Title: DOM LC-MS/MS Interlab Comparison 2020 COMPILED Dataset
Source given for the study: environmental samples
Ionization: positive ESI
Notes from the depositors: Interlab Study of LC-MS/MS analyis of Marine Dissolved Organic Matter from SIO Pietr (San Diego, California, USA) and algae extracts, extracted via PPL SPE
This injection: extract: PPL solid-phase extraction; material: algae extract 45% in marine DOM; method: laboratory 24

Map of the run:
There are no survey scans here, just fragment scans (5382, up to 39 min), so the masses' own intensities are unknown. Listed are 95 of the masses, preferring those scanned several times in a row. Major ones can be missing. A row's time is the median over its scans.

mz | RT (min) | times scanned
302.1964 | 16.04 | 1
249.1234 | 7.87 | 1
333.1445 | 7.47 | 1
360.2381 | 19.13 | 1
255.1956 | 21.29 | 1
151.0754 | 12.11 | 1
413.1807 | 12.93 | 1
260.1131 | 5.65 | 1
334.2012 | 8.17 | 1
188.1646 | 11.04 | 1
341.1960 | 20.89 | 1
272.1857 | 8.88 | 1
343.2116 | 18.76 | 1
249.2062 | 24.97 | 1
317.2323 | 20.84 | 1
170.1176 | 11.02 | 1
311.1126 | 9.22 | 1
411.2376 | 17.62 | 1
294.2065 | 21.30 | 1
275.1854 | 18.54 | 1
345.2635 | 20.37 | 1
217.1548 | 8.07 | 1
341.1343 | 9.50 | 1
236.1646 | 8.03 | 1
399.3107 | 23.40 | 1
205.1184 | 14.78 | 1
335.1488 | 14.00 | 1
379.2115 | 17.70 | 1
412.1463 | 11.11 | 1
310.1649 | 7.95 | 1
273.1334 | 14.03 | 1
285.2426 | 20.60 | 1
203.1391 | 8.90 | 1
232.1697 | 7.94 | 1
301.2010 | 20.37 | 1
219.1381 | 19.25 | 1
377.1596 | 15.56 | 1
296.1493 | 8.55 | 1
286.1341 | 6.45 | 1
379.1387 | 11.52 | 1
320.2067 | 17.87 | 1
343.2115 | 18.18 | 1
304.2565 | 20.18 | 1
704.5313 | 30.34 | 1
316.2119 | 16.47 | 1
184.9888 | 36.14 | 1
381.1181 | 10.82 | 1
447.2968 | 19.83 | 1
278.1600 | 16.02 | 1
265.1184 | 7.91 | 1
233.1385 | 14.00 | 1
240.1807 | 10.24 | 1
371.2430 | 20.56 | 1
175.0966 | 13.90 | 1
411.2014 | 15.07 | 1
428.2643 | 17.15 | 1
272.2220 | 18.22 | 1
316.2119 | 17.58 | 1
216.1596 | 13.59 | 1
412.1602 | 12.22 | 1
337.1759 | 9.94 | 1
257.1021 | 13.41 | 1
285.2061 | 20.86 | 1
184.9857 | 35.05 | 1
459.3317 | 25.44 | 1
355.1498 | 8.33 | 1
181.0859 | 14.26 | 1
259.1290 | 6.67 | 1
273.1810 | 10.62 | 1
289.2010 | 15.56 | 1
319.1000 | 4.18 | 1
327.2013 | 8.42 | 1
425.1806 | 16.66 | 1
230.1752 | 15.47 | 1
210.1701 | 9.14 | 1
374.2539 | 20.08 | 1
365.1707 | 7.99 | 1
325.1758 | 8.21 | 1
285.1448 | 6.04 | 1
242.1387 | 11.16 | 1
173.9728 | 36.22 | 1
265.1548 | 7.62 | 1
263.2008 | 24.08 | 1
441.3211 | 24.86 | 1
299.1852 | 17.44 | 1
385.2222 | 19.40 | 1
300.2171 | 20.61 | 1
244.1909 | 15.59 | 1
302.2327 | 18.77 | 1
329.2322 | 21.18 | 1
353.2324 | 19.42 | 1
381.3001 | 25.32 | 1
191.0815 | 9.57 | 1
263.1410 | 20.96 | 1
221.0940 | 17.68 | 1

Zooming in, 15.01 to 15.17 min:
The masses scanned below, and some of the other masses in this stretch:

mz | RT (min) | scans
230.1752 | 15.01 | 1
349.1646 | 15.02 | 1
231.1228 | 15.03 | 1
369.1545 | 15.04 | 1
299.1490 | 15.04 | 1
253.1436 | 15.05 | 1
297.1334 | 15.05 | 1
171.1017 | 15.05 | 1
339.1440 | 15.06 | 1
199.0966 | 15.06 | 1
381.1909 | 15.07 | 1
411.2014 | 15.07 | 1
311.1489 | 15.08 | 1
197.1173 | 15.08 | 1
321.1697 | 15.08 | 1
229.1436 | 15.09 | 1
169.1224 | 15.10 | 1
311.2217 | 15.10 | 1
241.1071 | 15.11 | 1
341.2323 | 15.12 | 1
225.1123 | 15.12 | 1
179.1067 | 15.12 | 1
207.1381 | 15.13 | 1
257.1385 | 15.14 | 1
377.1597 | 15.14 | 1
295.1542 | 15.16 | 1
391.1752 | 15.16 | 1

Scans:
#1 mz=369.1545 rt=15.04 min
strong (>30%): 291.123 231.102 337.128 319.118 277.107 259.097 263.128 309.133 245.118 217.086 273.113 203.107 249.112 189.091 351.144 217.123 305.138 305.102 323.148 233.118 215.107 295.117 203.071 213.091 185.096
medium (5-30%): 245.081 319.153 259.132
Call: C18H25O8+; most likely C18H24O8 as [M+H]+. No structure assigned. Estimated probability 0.93.
Fragment ions:
  m/z 185.096 C13H13O+ loss of C5H12O7
  m/z 189.091 C12H13O2+ loss of C6H12O6
  m/z 203.071 C12H11O3+ loss of C6H14O5
  m/z 203.107 C13H15O2+ loss of C5H10O6
  m/z 215.107 C14H15O2+ loss of C4H10O6
  m/z 217.086 C13H13O3+ loss of C5H12O5
  m/z 217.123 C14H17O2+ loss of C4H8O6
  m/z 231.102 C14H15O3+ loss of C4H10O5
  m/z 233.118 C14H17O3+ loss of C4H8O5
  m/z 245.118 C15H17O3+ loss of C3H8O5
  m/z 249.112 C14H17O4+ loss of C4H8O4
  m/z 259.097 C15H15O4+
  m/z 259.132 C16H19O3+ loss of C2H6O5
  m/z 263.128 C15H19O4+ loss of C3H6O4
  m/z 273.113 C16H17O4+
  m/z 277.107 C15H17O5+ loss of C3H8O3
  m/z 291.123 C16H19O5+ loss of C2H6O3
  m/z 305.102 C16H17O6+
  m/z 305.138 C17H21O5+ loss of CH2O2 + H2O
  m/z 309.133 C16H21O6+ loss of C2H4O2
  m/z 319.118 C17H19O6+
  m/z 337.128 C17H21O7+ loss of CH4O
  m/z 351.144 C18H23O7+ loss of H2O

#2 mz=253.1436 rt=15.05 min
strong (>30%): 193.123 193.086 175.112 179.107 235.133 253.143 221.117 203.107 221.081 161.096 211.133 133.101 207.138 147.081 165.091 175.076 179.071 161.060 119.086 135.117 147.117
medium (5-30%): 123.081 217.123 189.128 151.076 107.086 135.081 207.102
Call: Ion formula C14H21O4+; adduct and structure open. Estimated probability 1.00.
Fragment ions:
  m/z 107.086 C8H11+ loss of C6H10O4
  m/z 119.086 C9H11+ loss of C5H10O4
  m/z 123.081 C8H11O+ loss of C6H10O3
  m/z 133.101 C10H13+ loss of C4H8O4
  m/z 135.081 C9H11O+ loss of C5H10O3
  m/z 135.117 C10H15+ loss of C4H6O4
  m/z 147.081 C10H11O+ loss of C4H10O3
  m/z 147.117 C11H15+ loss of C3H6O4
  m/z 151.076 C9H11O2+ loss of C5H10O2
  m/z 161.096 C11H13O+ loss of C3H8O3
  m/z 165.091 C10H13O2+ loss of C4H8O2
  m/z 175.076 C11H11O2+
  m/z 175.112 C12H15O+ loss of C2H6O3
  m/z 179.071 C10H11O3+ loss of C4H10O
  m/z 179.107 C11H15O2+ loss of C3H6O2
  m/z 189.128 C13H17O+ loss of CH2O2 + H2O
  m/z 193.086 C11H13O3+ loss of C3H8O
  m/z 193.123 C12H17O2+ loss of C2H4O2
  m/z 203.107 C13H15O2+
  m/z 207.102 C12H15O3+ loss of C2H6O
  m/z 207.138 C13H19O2+ loss of CH2O2
  m/z 211.133 C12H19O3+ loss of C2H2O
  m/z 217.123 C14H17O2+ loss of 2 H2O
  m/z 221.117 C13H17O3+ loss of CH4O
  m/z 235.133 C14H19O3+ loss of H2O
  m/z 253.143 C14H21O4+ precursor

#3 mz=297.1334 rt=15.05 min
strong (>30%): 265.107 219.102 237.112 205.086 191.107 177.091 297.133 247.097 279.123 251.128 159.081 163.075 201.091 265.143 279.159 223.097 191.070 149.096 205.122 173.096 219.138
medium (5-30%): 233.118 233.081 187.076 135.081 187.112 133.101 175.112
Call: Ion formula C15H21O6+; adduct and structure open. Estimated probability 1.00.
Fragment ions:
  m/z 133.101 C10H13+ loss of C5H8O6
  m/z 135.081 C9H11O+ loss of C6H10O5
  m/z 149.096 C10H13O+ loss of C5H8O5
  m/z 159.081 C11H11O+ loss of C4H10O5
  m/z 163.075 C10H11O2+ loss of C5H10O4
  m/z 173.096 C12H13O+ loss of C3H8O5
  m/z 175.112 C12H15O+ loss of C3H6O5
  m/z 177.091 C11H13O2+ loss of C4H8O4
  m/z 187.076 C12H11O2+
  m/z 187.112 C13H15O+ loss of C2H6O5
  m/z 191.070 C11H11O3+ loss of C4H10O3
  m/z 191.107 C12H15O2+ loss of C3H6O4
  m/z 201.091 C13H13O2+
  m/z 205.086 C12H13O3+ loss of C3H8O3
  m/z 205.122 C13H17O2+ loss of C2H4O4
  m/z 219.102 C13H15O3+ loss of C2H6O3
  m/z 219.138 C14H19O2+ loss of CH2O4
  m/z 223.097 C12H15O4+ loss of C3H6O2
  m/z 233.081 C13H13O4+
  m/z 233.118 C14H17O3+ loss of CH2O2 + H2O
  m/z 237.112 C13H17O4+ loss of C2H4O2
  m/z 247.097 C14H15O4+
  m/z 251.128 C14H19O4+ loss of CH2O2
  m/z 265.107 C14H17O5+ loss of CH4O
  m/z 279.123 C15H19O5+ loss of H2O
  m/z 297.133 C15H21O6+ precursor

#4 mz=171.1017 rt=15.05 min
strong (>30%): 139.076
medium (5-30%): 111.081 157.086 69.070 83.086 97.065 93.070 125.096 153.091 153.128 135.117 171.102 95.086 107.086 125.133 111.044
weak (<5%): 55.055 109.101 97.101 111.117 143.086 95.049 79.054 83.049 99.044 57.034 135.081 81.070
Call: Ion formula C9H15O3+; adduct and structure open. Estimated probability 1.00.
Fragment ions:
  m/z 55.055 C4H7+ loss of C5H8O3
  m/z 69.070 C5H9+ loss of C4H6O3
  m/z 83.086 C6H11+ loss of C3H4O3
  m/z 93.070 C7H9+ loss of C2H6O3
  m/z 95.086 C7H11+ loss of C2H4O3
  m/z 97.065 C6H9O+ loss of C3H6O2
  m/z 107.086 C8H11+ loss of CH2O2 + H2O
  m/z 111.044 C6H7O2+ loss of C3H8O
  m/z 111.081 C7H11O+ loss of C2H4O2
  m/z 125.096 C8H13O+ loss of CH2O2
  m/z 139.076 C8H11O2+ loss of CH4O
  m/z 153.091 C9H13O2+ loss of H2O
  m/z 157.086 C8H13O3+ loss of CH2
  m/z 171.102 C9H15O3+ precursor

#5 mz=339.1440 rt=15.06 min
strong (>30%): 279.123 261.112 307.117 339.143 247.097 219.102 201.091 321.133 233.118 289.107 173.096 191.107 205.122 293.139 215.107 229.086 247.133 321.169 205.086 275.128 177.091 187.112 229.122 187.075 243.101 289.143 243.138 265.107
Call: C17H23O7+; most likely C17H22O7 as [M+H]+. No structure assigned. Estimated probability 0.90.
Fragment ions:
  m/z 173.096 C12H13O+ loss of C5H10O6
  m/z 177.091 C11H13O2+ loss of C6H10O5
  m/z 187.075 C12H11O2+ loss of C5H12O5
  m/z 187.112 C13H15O+ loss of C4H8O6
  m/z 191.107 C12H15O2+ loss of C5H8O5
  m/z 201.091 C13H13O2+ loss of C4H10O5
  m/z 205.086 C12H13O3+ loss of C5H10O4
  m/z 205.122 C13H17O2+ loss of C4H6O5
  m/z 215.107 C14H15O2+ loss of C3H8O5
  m/z 219.102 C13H15O3+ loss of C4H8O4
  m/z 229.086 C14H13O3+
  m/z 229.122 C15H17O2+ loss of C2H6O5
  m/z 233.118 C14H17O3+ loss of C3H6O4
  m/z 243.101 C15H15O3+
  m/z 243.138 C16H19O2+ loss of CH4O5
  m/z 247.097 C14H15O4+ loss of C3H8O3
  m/z 247.133 C15H19O3+ loss of C2H4O4
  m/z 261.112 C15H17O4+ loss of C2H6O3
  m/z 265.107 C14H17O5+ loss of C3H6O2
  m/z 275.128 C16H19O4+ loss of CH2O2 + H2O
  m/z 279.123 C15H19O5+ loss of C2H4O2
  m/z 289.107 C16H17O5+
  m/z 293.139 C16H21O5+ loss of CH2O2
  m/z 321.133 C17H21O6+ loss of H2O
  m/z 339.143 C17H23O7+ precursor

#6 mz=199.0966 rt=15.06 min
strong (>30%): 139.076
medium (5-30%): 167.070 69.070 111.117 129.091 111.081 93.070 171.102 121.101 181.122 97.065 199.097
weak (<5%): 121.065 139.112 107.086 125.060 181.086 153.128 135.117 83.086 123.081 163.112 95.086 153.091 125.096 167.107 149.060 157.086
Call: Ion formula C10H15O4+; adduct and structure open. Estimated probability 1.00.
Fragment ions:
  m/z 69.070 C5H9+ loss of C5H6O4
  m/z 93.070 C7H9+ loss of C3H6O4
  m/z 97.065 C6H9O+ loss of C4H6O3
  m/z 111.081 C7H11O+ loss of C3H4O3
  m/z 111.117 C8H15+ loss of C2O4
  m/z 121.065 C8H9O+ loss of C2H6O3
  m/z 121.101 C9H13+ loss of CH2O4
  m/z 129.091 C7H13O2+ loss of C3H2O2
  m/z 139.076 C8H11O2+ loss of C2H4O2
  m/z 167.070 C9H11O3+ loss of CH4O
  m/z 171.102 C9H15O3+ loss of CO
  m/z 199.097 C10H15O4+ precursor

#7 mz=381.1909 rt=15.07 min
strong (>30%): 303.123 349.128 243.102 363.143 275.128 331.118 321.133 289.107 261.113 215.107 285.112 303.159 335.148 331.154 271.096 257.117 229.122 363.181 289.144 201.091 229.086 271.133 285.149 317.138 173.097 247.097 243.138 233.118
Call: C20H29O7+; most likely C20H28O7 as [M+H]+. No structure assigned. Estimated probability 0.94.
Fragment ions:
  m/z 173.097 C12H13O+
  m/z 201.091 C13H13O2+ loss of C7H16O5
  m/z 215.107 C14H15O2+ loss of C6H14O5
  m/z 229.122 C15H17O2+ loss of C5H12O5
  m/z 233.118 C14H17O3+ loss of C6H12O4
  m/z 243.138 C16H19O2+ loss of C4H10O5
  m/z 247.097 C14H15O4+ loss of C6H14O3
  m/z 261.113 C15H17O4+ loss of C5H12O3
  m/z 271.133 C17H19O3+
  m/z 275.128 C16H19O4+ loss of C4H10O3
  m/z 285.112 C17H17O4+
  m/z 285.149 C18H21O3+
  m/z 289.144 C17H21O4+ loss of C3H8O3
  m/z 303.123 C17H19O5+
  m/z 303.159 C18H23O4+ loss of C2H6O3
  m/z 317.138 C18H21O5+
  m/z 331.154 C19H23O5+
  m/z 335.148 C18H23O6+ loss of C2H6O
  m/z 363.181 C20H27O6+ loss of H2O

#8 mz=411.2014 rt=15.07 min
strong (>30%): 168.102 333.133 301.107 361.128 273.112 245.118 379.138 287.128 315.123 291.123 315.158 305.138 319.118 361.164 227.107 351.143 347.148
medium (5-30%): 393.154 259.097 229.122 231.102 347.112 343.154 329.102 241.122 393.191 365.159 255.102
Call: C21H31O8+; most likely C21H30O8 as [M+H]+. No structure assigned.

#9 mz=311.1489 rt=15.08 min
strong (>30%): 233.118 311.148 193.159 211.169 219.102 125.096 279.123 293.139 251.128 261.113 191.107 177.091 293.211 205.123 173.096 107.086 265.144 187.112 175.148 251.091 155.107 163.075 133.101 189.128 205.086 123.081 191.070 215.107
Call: C16H23O6+; most likely C16H22O6 as [M+H]+. No structure assigned. Estimated probability 0.89.
Fragment ions:
  m/z 107.086 C8H11+
  m/z 123.081 C8H11O+ loss of C8H12O5
  m/z 125.096 C8H13O+ loss of C8H10O5
  m/z 133.101 C10H13+ loss of C6H10O6
  m/z 155.107 C9H15O2+ loss of C7H8O4
  m/z 163.075 C10H11O2+ loss of C6H12O4
  m/z 173.096 C12H13O+ loss of C4H10O5
  m/z 175.148 C13H19+ loss of C3H4O6
  m/z 177.091 C11H13O2+ loss of C5H10O4
  m/z 187.112 C13H15O+ loss of C3H8O5
  m/z 189.128 C13H17O+ loss of C3H6O5
  m/z 191.070 C11H11O3+ loss of C5H12O3
  m/z 191.107 C12H15O2+ loss of C4H8O4
  m/z 193.159 C13H21O+ loss of C3H2O5
  m/z 205.086 C12H13O3+ loss of C4H10O3
  m/z 205.123 C13H17O2+ loss of C3H6O4
  m/z 211.169 C13H23O2+ loss of C3O4
  m/z 215.107 C14H15O2+
  m/z 219.102 C13H15O3+ loss of C3H8O3
  m/z 233.118 C14H17O3+ loss of C2H6O3
  m/z 251.091 C13H15O5+ loss of C3H8O
  m/z 251.128 C14H19O4+ loss of C2H4O2
  m/z 261.113 C15H17O4+
  m/z 265.144 C15H21O4+ loss of CH2O2
  m/z 279.123 C15H19O5+ loss of CH4O
  m/z 293.139 C16H21O5+ loss of H2O
  m/z 311.148 C16H23O6+ precursor

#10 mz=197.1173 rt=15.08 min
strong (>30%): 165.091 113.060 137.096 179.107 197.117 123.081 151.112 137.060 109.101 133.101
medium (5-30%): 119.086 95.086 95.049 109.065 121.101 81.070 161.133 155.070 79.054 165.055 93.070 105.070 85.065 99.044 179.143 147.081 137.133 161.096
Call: Ion formula C11H17O3+; adduct and structure open. Estimated probability 1.00.
Fragment ions:
  m/z 79.054 C6H7+ loss of C5H10O3
  m/z 81.070 C6H9+ loss of C5H8O3
  m/z 85.065 C5H9O+ loss of C6H8O2
  m/z 93.070 C7H9+ loss of C4H8O3
  m/z 95.049 C6H7O+ loss of C5H10O2
  m/z 95.086 C7H11+ loss of C4H6O3
  m/z 99.044 C5H7O2+ loss of C6H10O
  m/z 105.070 C8H9+ loss of C3H8O3
  m/z 109.065 C7H9O+ loss of C4H8O2
  m/z 109.101 C8H13+ loss of C3H4O3
  m/z 113.060 C6H9O2+ loss of C5H8O
  m/z 119.086 C9H11+ loss of C2H6O3
  m/z 121.101 C9H13+ loss of C2H4O3
  m/z 123.081 C8H11O+ loss of C3H6O2
  m/z 133.101 C10H13+ loss of CH2O2 + H2O
  m/z 137.060 C8H9O2+ loss of C3H8O
  m/z 137.096 C9H13O+ loss of C2H4O2
  m/z 147.081 C10H11O+
  m/z 151.112 C10H15O+ loss of CH2O2
  m/z 155.070 C8H11O3+ loss of C3H6
  m/z 161.096 C11H13O+ loss of 2 H2O
  m/z 165.091 C10H13O2+ loss of CH4O
  m/z 179.107 C11H15O2+ loss of H2O
  m/z 197.117 C11H17O3+ precursor

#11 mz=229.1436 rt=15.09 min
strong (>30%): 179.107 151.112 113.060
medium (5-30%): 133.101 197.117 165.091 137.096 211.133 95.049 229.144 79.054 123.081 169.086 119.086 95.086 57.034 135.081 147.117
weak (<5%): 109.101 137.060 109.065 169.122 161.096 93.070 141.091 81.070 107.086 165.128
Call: C12H21O4+; most likely C12H20O4 as [M+H]+. No structure assigned. Estimated probability 0.97.
Fragment ions:
  m/z 57.034 C3H5O+ loss of C9H16O3
  m/z 79.054 C6H7+ loss of C6H14O4
  m/z 95.049 C6H7O+ loss of C6H14O3
  m/z 95.086 C7H11+ loss of C5H10O4
  m/z 109.065 C7H9O+ loss of C5H12O3
  m/z 109.101 C8H13+ loss of C4H8O4
  m/z 113.060 C6H9O2+ loss of C6H12O2
  m/z 119.086 C9H11+
  m/z 123.081 C8H11O+ loss of C4H10O3
  m/z 133.101 C10H13+
  m/z 135.081 C9H11O+
  m/z 137.096 C9H13O+ loss of C3H8O3
  m/z 147.117 C11H15+
  m/z 151.112 C10H15O+ loss of C2H6O3
  m/z 161.096 C11H13O+
  m/z 165.091 C10H13O2+
  m/z 169.086 C9H13O3+ loss of C3H8O
  m/z 169.122 C10H17O2+ loss of C2H4O2
  m/z 179.107 C11H15O2+
  m/z 197.117 C11H17O3+ loss of CH4O
  m/z 211.133 C12H19O3+ loss of H2O
  m/z 229.144 C12H21O4+ precursor

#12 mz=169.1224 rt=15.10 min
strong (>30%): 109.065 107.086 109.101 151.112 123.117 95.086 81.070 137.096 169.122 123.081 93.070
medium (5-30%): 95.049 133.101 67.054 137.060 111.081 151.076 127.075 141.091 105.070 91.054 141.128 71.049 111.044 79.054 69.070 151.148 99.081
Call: Ion formula C10H17O2+; adduct and structure open. Estimated probability 1.00.
Fragment ions:
  m/z 67.054 C5H7+ loss of C5H10O2
  m/z 69.070 C5H9+ loss of C5H8O2
  m/z 71.049 C4H7O+ loss of C6H10O
  m/z 79.054 C6H7+ loss of C4H10O2
  m/z 81.070 C6H9+ loss of C4H8O2
  m/z 91.054 C7H7+
  m/z 93.070 C7H9+ loss of C3H8O2
  m/z 95.049 C6H7O+ loss of C4H10O
  m/z 95.086 C7H11+ loss of C3H6O2
  m/z 99.081 C6H11O+ loss of C4H6O
  m/z 105.070 C8H9+
  m/z 107.086 C8H11+ loss of C2H6O2
  m/z 109.065 C7H9O+ loss of C3H8O
  m/z 109.101 C8H13+ loss of C2H4O2
  m/z 111.044 C6H7O2+ loss of C4H10
  m/z 111.081 C7H11O+ loss of C3H6O
  m/z 123.081 C8H11O+ loss of C2H6O
  m/z 123.117 C9H15+ loss of CH2O2
  m/z 127.075 C7H11O2+ loss of C3H6
  m/z 133.101 C10H13+ loss of 2 H2O
  m/z 137.096 C9H13O+ loss of CH4O
  m/z 141.091 C8H13O2+ loss of C2H4
  m/z 141.128 C9H17O+ loss of CO
  m/z 151.112 C10H15O+ loss of H2O
  m/z 169.122 C10H17O2+ precursor

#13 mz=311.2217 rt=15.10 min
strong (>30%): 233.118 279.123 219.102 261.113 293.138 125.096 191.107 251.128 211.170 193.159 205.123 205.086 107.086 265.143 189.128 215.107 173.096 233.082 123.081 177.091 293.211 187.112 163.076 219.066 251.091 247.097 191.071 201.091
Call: Tentative composition C18H31O4+. Much of the strong signal is not assigned to this ion.

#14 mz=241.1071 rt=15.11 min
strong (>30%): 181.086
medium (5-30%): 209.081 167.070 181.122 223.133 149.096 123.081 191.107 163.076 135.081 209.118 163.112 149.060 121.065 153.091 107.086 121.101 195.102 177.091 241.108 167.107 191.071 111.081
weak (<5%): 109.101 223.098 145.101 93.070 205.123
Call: Ion formula C12H17O5+; adduct and structure open. Estimated probability 1.00.
Fragment ions:
  m/z 93.070 C7H9+ loss of C5H8O5
  m/z 107.086 C8H11+ loss of C4H6O5
  m/z 109.101 C8H13+ loss of C4H4O5
  m/z 111.081 C7H11O+ loss of C5H6O4
  m/z 121.065 C8H9O+ loss of C4H8O4
  m/z 121.101 C9H13+ loss of C3H4O5
  m/z 123.081 C8H11O+ loss of C4H6O4
  m/z 135.081 C9H11O+ loss of C3H6O4
  m/z 145.101 C11H13+ loss of CH4O5
  m/z 149.060 C9H9O2+ loss of C3H8O3
  m/z 149.096 C10H13O+ loss of C2H4O4
  m/z 153.091 C9H13O2+ loss of C3H4O3
  m/z 163.076 C10H11O2+ loss of C2H6O3
  m/z 163.112 C11H15O+ loss of CH2O4
  m/z 167.070 C9H11O3+ loss of C3H6O2
  m/z 167.107 C10H15O2+ loss of C2H2O3
  m/z 177.091 C11H13O2+ loss of CH2O2 + H2O
  m/z 181.086 C10H13O3+ loss of C2H4O2
  m/z 191.071 C11H11O3+
  m/z 195.102 C11H15O3+ loss of CH2O2
  m/z 209.081 C11H13O4+ loss of CH4O
  m/z 223.098 C12H15O4+ loss of H2O
  m/z 241.108 C12H17O5+ precursor

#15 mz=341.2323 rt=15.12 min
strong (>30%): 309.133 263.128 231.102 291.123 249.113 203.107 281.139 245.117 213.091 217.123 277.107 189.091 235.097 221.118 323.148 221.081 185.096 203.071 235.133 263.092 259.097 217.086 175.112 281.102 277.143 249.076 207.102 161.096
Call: Tentative composition C19H33O5+. This ion alone may not settle the call. Much of the strong signal is not assigned to this ion.

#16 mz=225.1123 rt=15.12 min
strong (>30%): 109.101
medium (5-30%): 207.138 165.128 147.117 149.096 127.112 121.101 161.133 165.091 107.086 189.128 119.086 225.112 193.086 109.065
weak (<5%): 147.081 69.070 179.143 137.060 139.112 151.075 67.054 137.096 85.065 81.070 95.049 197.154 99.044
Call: C12H17O4+; most likely C12H16O4 as [M+H]+. No structure assigned. Estimated probability 0.86.
Fragment ions:
  m/z 69.070 C5H9+ loss of C7H8O4
  m/z 107.086 C8H11+ loss of C4H6O4
  m/z 109.065 C7H9O+ loss of C5H8O3
  m/z 109.101 C8H13+ loss of C4H4O4
  m/z 119.086 C9H11+ loss of C3H6O4
  m/z 121.101 C9H13+ loss of C3H4O4
  m/z 127.112 C8H15O+ loss of C4H2O3
  m/z 137.060 C8H9O2+ loss of C4H8O2
  m/z 147.081 C10H11O+ loss of C2H6O3
  m/z 147.117 C11H15+ loss of CH2O4
  m/z 149.096 C10H13O+ loss of C2H4O3
  m/z 165.091 C10H13O2+ loss of C2H4O2
  m/z 193.086 C11H13O3+ loss of CH4O
  m/z 225.112 C12H17O4+ precursor

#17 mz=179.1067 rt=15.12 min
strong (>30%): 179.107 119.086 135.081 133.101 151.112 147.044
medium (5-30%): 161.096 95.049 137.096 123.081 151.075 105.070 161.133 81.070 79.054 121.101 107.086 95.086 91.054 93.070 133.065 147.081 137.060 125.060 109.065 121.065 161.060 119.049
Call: Ion formula C11H15O2+; adduct and structure open. Estimated probability 1.00.
Fragment ions:
  m/z 79.054 C6H7+ loss of C5H8O2
  m/z 81.070 C6H9+ loss of C5H6O2
  m/z 91.054 C7H7+ loss of C4H8O2
  m/z 93.070 C7H9+ loss of C4H6O2
  m/z 95.049 C6H7O+ loss of C5H8O
  m/z 95.086 C7H11+ loss of C4H4O2
  m/z 105.070 C8H9+ loss of C3H6O2
  m/z 107.086 C8H11+ loss of C3H4O2
  m/z 109.065 C7H9O+ loss of C4H6O
  m/z 119.049 C8H7O+ loss of C3H8O
  m/z 119.086 C9H11+ loss of C2H4O2
  m/z 121.065 C8H9O+ loss of C3H6O
  m/z 121.101 C9H13+ loss of C2H2O2
  m/z 123.081 C8H11O+ loss of C3H4O
  m/z 125.060 C7H9O2+ loss of C4H6
  m/z 133.065 C9H9O+ loss of C2H6O
  m/z 133.101 C10H13+ loss of CH2O2
  m/z 135.081 C9H11O+ loss of C2H4O
  m/z 137.060 C8H9O2+ loss of C3H6
  m/z 137.096 C9H13O+ loss of C2H2O
  m/z 147.081 C10H11O+ loss of CH4O
  m/z 151.075 C9H11O2+ loss of C2H4
  m/z 151.112 C10H15O+ loss of CO
  m/z 161.096 C11H13O+ loss of H2O
  m/z 179.107 C11H15O2+ precursor

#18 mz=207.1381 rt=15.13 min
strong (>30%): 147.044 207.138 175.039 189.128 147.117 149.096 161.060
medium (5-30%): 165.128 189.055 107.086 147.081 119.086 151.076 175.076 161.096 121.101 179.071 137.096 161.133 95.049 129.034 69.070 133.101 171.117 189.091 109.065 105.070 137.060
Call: Ion formula C13H19O2+; adduct and structure open. A better scan would help confirm this. Estimated probability 0.96.
Possible structures for C13H18O2 [M+H]+ (probability):
  3,5,5-trimethyl-4-[(E)-3-oxobut-1-enyl]cyclohex-2-en-1-one, CC(=O)C=CC1C(C)=CC(=O)CC1(C)C 7%
  4-Oxo-b-ionone, CC(=O)C=CC1=C(C)C(=O)CCC1(C)C 3%
  none of these 90%
Fragment ions:
  m/z 69.070 C5H9+ loss of C8H10O2
  m/z 95.049 C6H7O+ loss of C7H12O
  m/z 105.070 C8H9+ loss of C5H10O2
  m/z 107.086 C8H11+ loss of C5H8O2
  m/z 109.065 C7H9O+ loss of C6H10O
  m/z 119.086 C9H11+ loss of C4H8O2
  m/z 121.101 C9H13+ loss of C4H6O2
  m/z 133.101 C10H13+ loss of C3H6O2
  m/z 137.060 C8H9O2+ loss of C5H10
  m/z 137.096 C9H13O+ loss of C4H6O
  m/z 147.081 C10H11O+ loss of C3H8O
  m/z 147.117 C11H15+ loss of C2H4O2
  m/z 149.096 C10H13O+ loss of C3H6O
  m/z 151.076 C9H11O2+ loss of C4H8
  m/z 161.096 C11H13O+ loss of C2H6O
  m/z 161.133 C12H17+ loss of CH2O2
  m/z 165.128 C11H17O+ loss of C2H2O
  m/z 171.117 C13H15+ loss of 2 H2O
  m/z 189.128 C13H17O+ loss of H2O
  m/z 207.138 C13H19O2+ precursor

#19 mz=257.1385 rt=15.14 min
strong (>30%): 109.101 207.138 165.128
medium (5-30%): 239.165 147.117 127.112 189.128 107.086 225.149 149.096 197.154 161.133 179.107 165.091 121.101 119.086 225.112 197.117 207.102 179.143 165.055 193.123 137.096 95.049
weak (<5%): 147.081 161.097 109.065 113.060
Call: Tentative composition C13H21O5+. Estimated probability 0.53.
Fragment ions:
  m/z 95.049 C6H7O+ loss of C7H14O4
  m/z 107.086 C8H11+ loss of C5H10O5
  m/z 109.065 C7H9O+ loss of C6H12O4
  m/z 109.101 C8H13+ loss of C5H8O5
  m/z 113.060 C6H9O2+ loss of C7H12O3
  m/z 119.086 C9H11+ loss of C4H10O5
  m/z 121.101 C9H13+ loss of C4H8O5
  m/z 127.112 C8H15O+ loss of C5H6O4
  m/z 137.096 C9H13O+ loss of C4H8O4
  m/z 147.081 C10H11O+
  m/z 147.117 C11H15+ loss of C2H6O5
  m/z 149.096 C10H13O+ loss of C3H8O4
  m/z 161.097 C11H13O+
  m/z 161.133 C12H17+ loss of CH4O5
  m/z 165.091 C10H13O2+ loss of C3H8O3
  m/z 165.128 C11H17O+ loss of C2H4O4
  m/z 179.107 C11H15O2+ loss of C2H6O3
  m/z 179.143 C12H19O+ loss of CH2O4
  m/z 193.123 C12H17O2+ loss of CH2O2 + H2O
  m/z 197.117 C11H17O3+ loss of C2H4O2
  m/z 207.102 C12H15O3+
  m/z 225.112 C12H17O4+ loss of CH4O

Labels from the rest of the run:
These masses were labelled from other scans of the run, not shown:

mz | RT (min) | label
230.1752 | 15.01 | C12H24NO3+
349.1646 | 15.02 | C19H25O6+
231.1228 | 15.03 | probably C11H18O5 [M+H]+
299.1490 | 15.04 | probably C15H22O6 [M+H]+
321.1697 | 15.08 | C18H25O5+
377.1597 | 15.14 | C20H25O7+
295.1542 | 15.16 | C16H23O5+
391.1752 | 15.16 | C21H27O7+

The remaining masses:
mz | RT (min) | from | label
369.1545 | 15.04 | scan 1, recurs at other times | probably C18H24O8 [M+H]+ (perhaps background, or a peak's tail)
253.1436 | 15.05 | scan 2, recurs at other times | C14H21O4+ (perhaps background, or a peak's tail)
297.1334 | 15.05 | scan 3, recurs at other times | C15H21O6+ (perhaps background, or a peak's tail)
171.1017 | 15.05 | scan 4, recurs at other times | C9H15O3+ (perhaps background, or a peak's tail)
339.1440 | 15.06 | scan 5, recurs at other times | probably C17H22O7 [M+H]+ (perhaps background, or a peak's tail)
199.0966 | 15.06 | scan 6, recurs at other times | C10H15O4+ (perhaps background, or a peak's tail)
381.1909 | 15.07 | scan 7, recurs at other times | probably C20H28O7 [M+H]+ (perhaps background, or a peak's tail)
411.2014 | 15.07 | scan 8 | probably C21H30O8 [M+H]+
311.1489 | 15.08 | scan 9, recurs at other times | probably C16H22O6 [M+H]+ (perhaps background, or a peak's tail)
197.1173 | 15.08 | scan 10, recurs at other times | C11H17O3+ (perhaps background, or a peak's tail)
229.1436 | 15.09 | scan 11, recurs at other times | probably C12H20O4 [M+H]+ (perhaps background, or a peak's tail)
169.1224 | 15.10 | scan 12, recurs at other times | C10H17O2+ (perhaps background, or a peak's tail)
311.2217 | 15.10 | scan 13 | tentatively C18H31O4+ (the spectrum may be mixed)
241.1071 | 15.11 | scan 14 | C12H17O5+
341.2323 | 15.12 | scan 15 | tentatively C19H33O5+ (the spectrum may be mixed)
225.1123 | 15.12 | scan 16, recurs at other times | probably C12H16O4 [M+H]+ (perhaps background, or a peak's tail)
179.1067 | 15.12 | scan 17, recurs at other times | C11H15O2+ (perhaps background, or a peak's tail)
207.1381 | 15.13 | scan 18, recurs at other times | probably C13H19O2+ (perhaps background, or a peak's tail)
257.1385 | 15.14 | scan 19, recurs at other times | tentatively C13H21O5+ (perhaps background, or a peak's tail)